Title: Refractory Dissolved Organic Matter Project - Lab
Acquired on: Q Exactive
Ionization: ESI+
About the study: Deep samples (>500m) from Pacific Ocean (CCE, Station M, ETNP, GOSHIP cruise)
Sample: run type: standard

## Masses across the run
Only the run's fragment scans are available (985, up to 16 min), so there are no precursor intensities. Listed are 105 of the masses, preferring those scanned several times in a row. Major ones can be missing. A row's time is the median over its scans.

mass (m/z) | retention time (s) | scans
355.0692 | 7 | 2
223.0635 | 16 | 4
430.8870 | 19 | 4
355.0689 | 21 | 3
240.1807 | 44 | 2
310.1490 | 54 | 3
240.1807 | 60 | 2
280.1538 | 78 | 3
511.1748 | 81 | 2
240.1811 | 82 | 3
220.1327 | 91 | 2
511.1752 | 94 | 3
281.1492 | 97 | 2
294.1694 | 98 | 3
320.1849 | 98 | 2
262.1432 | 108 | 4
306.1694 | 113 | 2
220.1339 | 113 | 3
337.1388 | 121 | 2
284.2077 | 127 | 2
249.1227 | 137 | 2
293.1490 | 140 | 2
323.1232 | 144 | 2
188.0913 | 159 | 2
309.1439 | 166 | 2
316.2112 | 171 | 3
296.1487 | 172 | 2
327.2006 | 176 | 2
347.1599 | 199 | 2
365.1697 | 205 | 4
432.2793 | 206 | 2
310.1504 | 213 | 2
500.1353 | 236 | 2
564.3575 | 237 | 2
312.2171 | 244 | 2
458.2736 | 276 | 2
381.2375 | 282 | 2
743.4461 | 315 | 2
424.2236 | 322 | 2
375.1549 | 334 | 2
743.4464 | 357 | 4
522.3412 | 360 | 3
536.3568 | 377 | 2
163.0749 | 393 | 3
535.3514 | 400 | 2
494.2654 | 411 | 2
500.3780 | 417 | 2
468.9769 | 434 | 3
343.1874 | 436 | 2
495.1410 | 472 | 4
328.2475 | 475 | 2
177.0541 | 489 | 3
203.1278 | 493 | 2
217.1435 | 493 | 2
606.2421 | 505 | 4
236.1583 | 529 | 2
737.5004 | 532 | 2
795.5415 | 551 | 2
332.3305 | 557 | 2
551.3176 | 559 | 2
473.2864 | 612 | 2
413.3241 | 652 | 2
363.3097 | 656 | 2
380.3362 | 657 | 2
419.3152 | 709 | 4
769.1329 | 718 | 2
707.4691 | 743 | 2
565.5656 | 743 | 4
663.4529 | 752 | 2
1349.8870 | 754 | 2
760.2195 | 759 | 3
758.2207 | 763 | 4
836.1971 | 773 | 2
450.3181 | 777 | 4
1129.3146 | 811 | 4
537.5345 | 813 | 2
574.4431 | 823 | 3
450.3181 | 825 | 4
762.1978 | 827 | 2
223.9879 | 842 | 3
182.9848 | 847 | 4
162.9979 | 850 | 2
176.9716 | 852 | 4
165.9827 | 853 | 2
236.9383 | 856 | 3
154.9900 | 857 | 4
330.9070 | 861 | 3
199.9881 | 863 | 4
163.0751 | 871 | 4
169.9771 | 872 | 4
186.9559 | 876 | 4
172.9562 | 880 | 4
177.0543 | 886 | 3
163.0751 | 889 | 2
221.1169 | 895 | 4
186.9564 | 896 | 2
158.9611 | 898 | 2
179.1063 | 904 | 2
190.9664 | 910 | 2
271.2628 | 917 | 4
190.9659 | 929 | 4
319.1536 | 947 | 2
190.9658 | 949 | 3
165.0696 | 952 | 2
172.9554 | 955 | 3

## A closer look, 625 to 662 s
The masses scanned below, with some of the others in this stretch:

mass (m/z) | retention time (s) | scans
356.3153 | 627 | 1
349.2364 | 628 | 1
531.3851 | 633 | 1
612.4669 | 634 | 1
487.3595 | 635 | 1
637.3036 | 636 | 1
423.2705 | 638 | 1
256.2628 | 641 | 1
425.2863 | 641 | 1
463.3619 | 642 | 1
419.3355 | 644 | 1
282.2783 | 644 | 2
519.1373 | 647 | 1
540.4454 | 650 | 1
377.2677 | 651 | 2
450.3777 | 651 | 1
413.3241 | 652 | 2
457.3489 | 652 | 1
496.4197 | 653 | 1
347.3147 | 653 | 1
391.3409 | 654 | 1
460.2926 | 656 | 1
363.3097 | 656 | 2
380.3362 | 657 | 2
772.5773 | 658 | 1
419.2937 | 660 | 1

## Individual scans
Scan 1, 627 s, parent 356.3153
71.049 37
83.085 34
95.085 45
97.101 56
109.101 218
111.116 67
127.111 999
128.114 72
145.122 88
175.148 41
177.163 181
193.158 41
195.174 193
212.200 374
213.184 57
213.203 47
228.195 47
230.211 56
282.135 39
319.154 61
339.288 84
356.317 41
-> The ion is C21H42NO3+.

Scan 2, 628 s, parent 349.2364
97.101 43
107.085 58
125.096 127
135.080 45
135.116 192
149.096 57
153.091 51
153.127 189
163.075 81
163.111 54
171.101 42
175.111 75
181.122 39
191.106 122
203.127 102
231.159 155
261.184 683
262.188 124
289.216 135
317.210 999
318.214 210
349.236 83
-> Neutral losses: CH4O to 317.210, C2H4O2 to 289.216. Likely formula C21H32O4 ([M+H]+, ion C21H33O4+).

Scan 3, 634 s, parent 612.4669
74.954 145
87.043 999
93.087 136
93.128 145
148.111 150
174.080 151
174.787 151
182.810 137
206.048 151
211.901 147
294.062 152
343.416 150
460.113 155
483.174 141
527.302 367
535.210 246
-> The ion is C31H66NO10+. This scan alone may not settle the call.

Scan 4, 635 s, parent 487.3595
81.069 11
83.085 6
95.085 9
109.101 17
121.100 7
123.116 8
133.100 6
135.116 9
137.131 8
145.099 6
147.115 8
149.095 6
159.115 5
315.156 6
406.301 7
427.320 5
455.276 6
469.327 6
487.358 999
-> Likely formula C25H52O7 ([M+Na]+, ion C25H52NaO7+). Another ion of the same compound would help confirm this.

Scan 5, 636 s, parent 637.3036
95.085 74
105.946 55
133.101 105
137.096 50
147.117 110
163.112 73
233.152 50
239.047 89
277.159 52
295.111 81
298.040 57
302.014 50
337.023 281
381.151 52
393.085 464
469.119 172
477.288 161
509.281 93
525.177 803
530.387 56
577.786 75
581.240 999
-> Neutral losses: C4H8 to 581.240. Tentatively CC(C)(C)c1ccc(OP2(=O)OCC3(CO2)COP(=O)(Oc2ccc(C(C)(C)C)cc2C(C)(C)C)OC3)c(C(C)(C)C)c1 (C33H50O8P2, [M+H]+). This scan alone may not settle the call.
Structure candidates for C33H50O8P2 [M+H]+, most likely first: CC(C)(C)c1ccc(OP2(=O)OCC3(CO2)COP(=O)(Oc2ccc(C(C)(C)C)cc2C(C)(C)C)OC3)c(C(C)(C)C)c1, p=60% | not listed, p=40%

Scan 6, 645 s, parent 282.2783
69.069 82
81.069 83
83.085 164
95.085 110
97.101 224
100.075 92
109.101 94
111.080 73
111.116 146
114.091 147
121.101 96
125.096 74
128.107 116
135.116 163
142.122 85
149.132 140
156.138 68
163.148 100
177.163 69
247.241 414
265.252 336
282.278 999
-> Neutral losses: NH3 to 265.252, H2O + NH3 to 247.241. A weak lead: FA 18:1 amide, C18H35NO, [M+H]+.

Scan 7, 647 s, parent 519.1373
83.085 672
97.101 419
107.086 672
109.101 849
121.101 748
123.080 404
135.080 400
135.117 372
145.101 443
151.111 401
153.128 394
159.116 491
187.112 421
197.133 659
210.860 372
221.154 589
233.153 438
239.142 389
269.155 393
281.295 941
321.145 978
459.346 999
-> Likely siloxane background ion. This scan alone may not settle the call.

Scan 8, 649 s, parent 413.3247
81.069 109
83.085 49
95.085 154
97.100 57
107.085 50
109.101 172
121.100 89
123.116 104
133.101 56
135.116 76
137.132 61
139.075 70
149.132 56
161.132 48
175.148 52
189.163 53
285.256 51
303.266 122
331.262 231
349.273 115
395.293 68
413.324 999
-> C24H45O5+ fits the precursor's mass; [M+H]+ of C24H44O5. Structure not assigned.

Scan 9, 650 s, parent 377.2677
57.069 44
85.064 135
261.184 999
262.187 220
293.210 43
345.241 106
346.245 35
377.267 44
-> Likely formula C23H36O4 ([M+H]+, ion C23H37O4+).

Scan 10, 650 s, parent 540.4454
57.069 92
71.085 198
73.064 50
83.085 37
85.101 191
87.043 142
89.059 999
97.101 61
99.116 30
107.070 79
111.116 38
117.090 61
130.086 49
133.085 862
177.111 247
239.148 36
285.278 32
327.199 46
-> [M+NH4]+ of C28H58O8; a weak lead is CCCCCCCCCCCCCCOCCOCCOCCOCCOCCOCCOCCO or something close to it. Likely class: Organooxygen compounds.

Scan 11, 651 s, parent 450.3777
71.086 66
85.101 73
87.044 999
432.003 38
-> Tentative composition C24H52NO6+. Another ion of the same compound would help confirm this.

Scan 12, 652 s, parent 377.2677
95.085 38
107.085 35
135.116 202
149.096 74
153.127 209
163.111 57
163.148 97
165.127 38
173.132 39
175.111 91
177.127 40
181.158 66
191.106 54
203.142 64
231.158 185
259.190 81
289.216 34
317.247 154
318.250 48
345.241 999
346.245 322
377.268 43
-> Likely formula C23H36O4 ([M+H]+, ion C23H37O4+).

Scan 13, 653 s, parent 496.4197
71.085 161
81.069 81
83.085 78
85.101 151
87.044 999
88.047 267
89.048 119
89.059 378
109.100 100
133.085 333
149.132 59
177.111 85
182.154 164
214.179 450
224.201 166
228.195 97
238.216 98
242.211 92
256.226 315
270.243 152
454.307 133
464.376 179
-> The ion is C26H58NO7+. Likely class: Organooxygen compounds.

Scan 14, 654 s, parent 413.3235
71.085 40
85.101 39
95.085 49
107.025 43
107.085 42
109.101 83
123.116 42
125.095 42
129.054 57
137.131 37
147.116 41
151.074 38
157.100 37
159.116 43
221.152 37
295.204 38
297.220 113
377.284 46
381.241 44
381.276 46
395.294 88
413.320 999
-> Likely formula C22H46O5 ([M+Na]+, ion C22H46NaO5+). Another ion of the same compound would help confirm this.

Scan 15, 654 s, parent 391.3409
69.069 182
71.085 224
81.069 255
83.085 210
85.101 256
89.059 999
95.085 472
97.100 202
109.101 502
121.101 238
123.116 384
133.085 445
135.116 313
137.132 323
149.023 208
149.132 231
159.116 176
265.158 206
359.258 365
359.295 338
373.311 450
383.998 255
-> Comes out with scan 14, and together they fit one molecule, C22H46O5, as [M+Na]+ there and [M+H]+ here. That would make the ion C22H47O5+.
Structure candidates for C22H46O5 [M+H]+, most likely first: 2-[2-[2-(2-tetradecoxyethoxy)ethoxy]ethoxy]ethanol, CCCCCCCCCCCCCCOCCOCCOCCOCCO, p=43% | not listed, p=57%

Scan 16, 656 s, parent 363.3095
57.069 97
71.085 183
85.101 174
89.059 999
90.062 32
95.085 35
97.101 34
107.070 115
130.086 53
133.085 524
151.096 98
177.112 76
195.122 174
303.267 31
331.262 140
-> 3,6,9,12-Tetraoxatetracosan-1-ol, CCCCCCCCCCCCOCCOCCOCCOCCO or a close isomer (C20H42O5, [M+H]+).
Structure candidates for C20H42O5 [M+H]+, most likely first: 3,6,9,12-Tetraoxatetracosan-1-ol, CCCCCCCCCCCCOCCOCCOCCOCCO, p=43% | not listed, p=57%

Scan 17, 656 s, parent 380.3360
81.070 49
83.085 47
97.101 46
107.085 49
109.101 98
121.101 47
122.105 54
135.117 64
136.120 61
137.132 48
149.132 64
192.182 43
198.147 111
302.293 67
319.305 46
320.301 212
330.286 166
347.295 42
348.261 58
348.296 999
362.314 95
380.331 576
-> Low-mass fragments fit 149.132 C11H17+, 135.117 C10H15+, 109.101 C8H13+. No confident formula. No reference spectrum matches.

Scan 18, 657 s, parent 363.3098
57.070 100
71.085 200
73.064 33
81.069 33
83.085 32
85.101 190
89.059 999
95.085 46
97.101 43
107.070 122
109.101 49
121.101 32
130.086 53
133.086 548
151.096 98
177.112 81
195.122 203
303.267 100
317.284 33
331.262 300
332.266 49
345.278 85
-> Likely 3,6,9,12-Tetraoxatetracosan-1-ol, CCCCCCCCCCCCOCCOCCOCCOCCO or a close isomer (C20H42O5, [M+H]+).
Structure candidates for C20H42O5 [M+H]+, most likely first: 3,6,9,12-Tetraoxatetracosan-1-ol, CCCCCCCCCCCCOCCOCCOCCOCCO, p=47% | 2-[2-[2-[2-(3-methylundecoxy)ethoxy]ethoxy]ethoxy]ethanol, CCCCCCCCC(C)CCOCCOCCOCCOCCO, p=4% | not listed, p=49%

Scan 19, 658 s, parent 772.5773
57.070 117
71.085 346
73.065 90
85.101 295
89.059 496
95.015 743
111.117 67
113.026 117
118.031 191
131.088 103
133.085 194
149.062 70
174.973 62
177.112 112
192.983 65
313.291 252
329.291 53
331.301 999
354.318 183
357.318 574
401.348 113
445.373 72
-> Low-mass fragments fit 89.059 C4H9O2+, 85.101 C6H13+, 73.065 C4H9O+, 71.085 C5H11+, 57.070 C4H9+. No confident formula. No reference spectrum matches.

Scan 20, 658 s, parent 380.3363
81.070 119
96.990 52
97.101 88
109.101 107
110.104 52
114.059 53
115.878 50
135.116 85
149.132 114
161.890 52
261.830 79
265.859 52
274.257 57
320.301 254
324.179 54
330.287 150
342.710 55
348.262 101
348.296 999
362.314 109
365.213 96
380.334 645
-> The ion is C20H46NO5+. This scan alone may not settle the call.

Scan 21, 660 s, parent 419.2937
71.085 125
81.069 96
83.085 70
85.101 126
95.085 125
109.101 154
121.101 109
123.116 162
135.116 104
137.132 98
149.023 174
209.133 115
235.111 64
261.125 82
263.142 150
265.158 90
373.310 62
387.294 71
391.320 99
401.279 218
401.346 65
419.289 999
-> Low-mass fragments fit 123.116 C9H15+, 109.101 C8H13+, 95.085 C7H11+, 85.101 C6H13+, 71.085 C5H11+. No confident formula. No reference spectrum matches.

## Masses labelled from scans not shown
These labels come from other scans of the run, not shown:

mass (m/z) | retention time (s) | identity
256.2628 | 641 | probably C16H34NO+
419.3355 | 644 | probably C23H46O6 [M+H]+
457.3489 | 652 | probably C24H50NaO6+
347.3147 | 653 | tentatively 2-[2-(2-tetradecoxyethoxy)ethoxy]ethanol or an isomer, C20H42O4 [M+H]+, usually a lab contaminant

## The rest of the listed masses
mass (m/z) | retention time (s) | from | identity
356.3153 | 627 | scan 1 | C21H42NO3+
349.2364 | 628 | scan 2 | probably C21H32O4 [M+H]+
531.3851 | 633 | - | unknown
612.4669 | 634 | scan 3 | probably C31H66NO10+
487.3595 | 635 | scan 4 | probably C25H52O7 [M+Na]+
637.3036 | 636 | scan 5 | tentatively CC(C)(C)c1ccc(OP2(=O)OCC3(CO2)COP(=O)(Oc2ccc(C(C)(C)C)cc2C(C)(C)C)OC3)c(C(C)(C)C)c1, C33H50O8P2 [M+H]+, usually a lab contaminant
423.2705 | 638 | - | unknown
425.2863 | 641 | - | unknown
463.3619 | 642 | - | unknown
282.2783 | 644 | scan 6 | tentatively FA 18:1 amide, C18H35NO [M+H]+, usually a lab contaminant
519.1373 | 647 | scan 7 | probably a siloxane background ion
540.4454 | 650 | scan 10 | tentatively CCCCCCCCCCCCCCOCCOCCOCCOCCOCCOCCOCCO or an isomer, C28H58O8 [M+NH4]+, usually a lab contaminant
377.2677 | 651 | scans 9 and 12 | probably C23H36O4 [M+H]+
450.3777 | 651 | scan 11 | tentatively C24H52NO6+
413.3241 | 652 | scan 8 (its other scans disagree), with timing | probably C24H44O5 [M+H]+, though it may just be [M+Na]+ of the molecule that gives 391.3409 (C22H46O5)
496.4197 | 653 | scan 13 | C26H58NO7+
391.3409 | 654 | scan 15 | probably C22H46O5 [M+H]+
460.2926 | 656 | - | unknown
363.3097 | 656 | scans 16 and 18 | 3,6,9,12-Tetraoxatetracosan-1-ol or an isomer, C20H42O5 [M+H]+, usually a lab contaminant
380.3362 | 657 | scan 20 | probably C20H46NO5+
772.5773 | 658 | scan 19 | unknown
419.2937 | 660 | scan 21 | unknown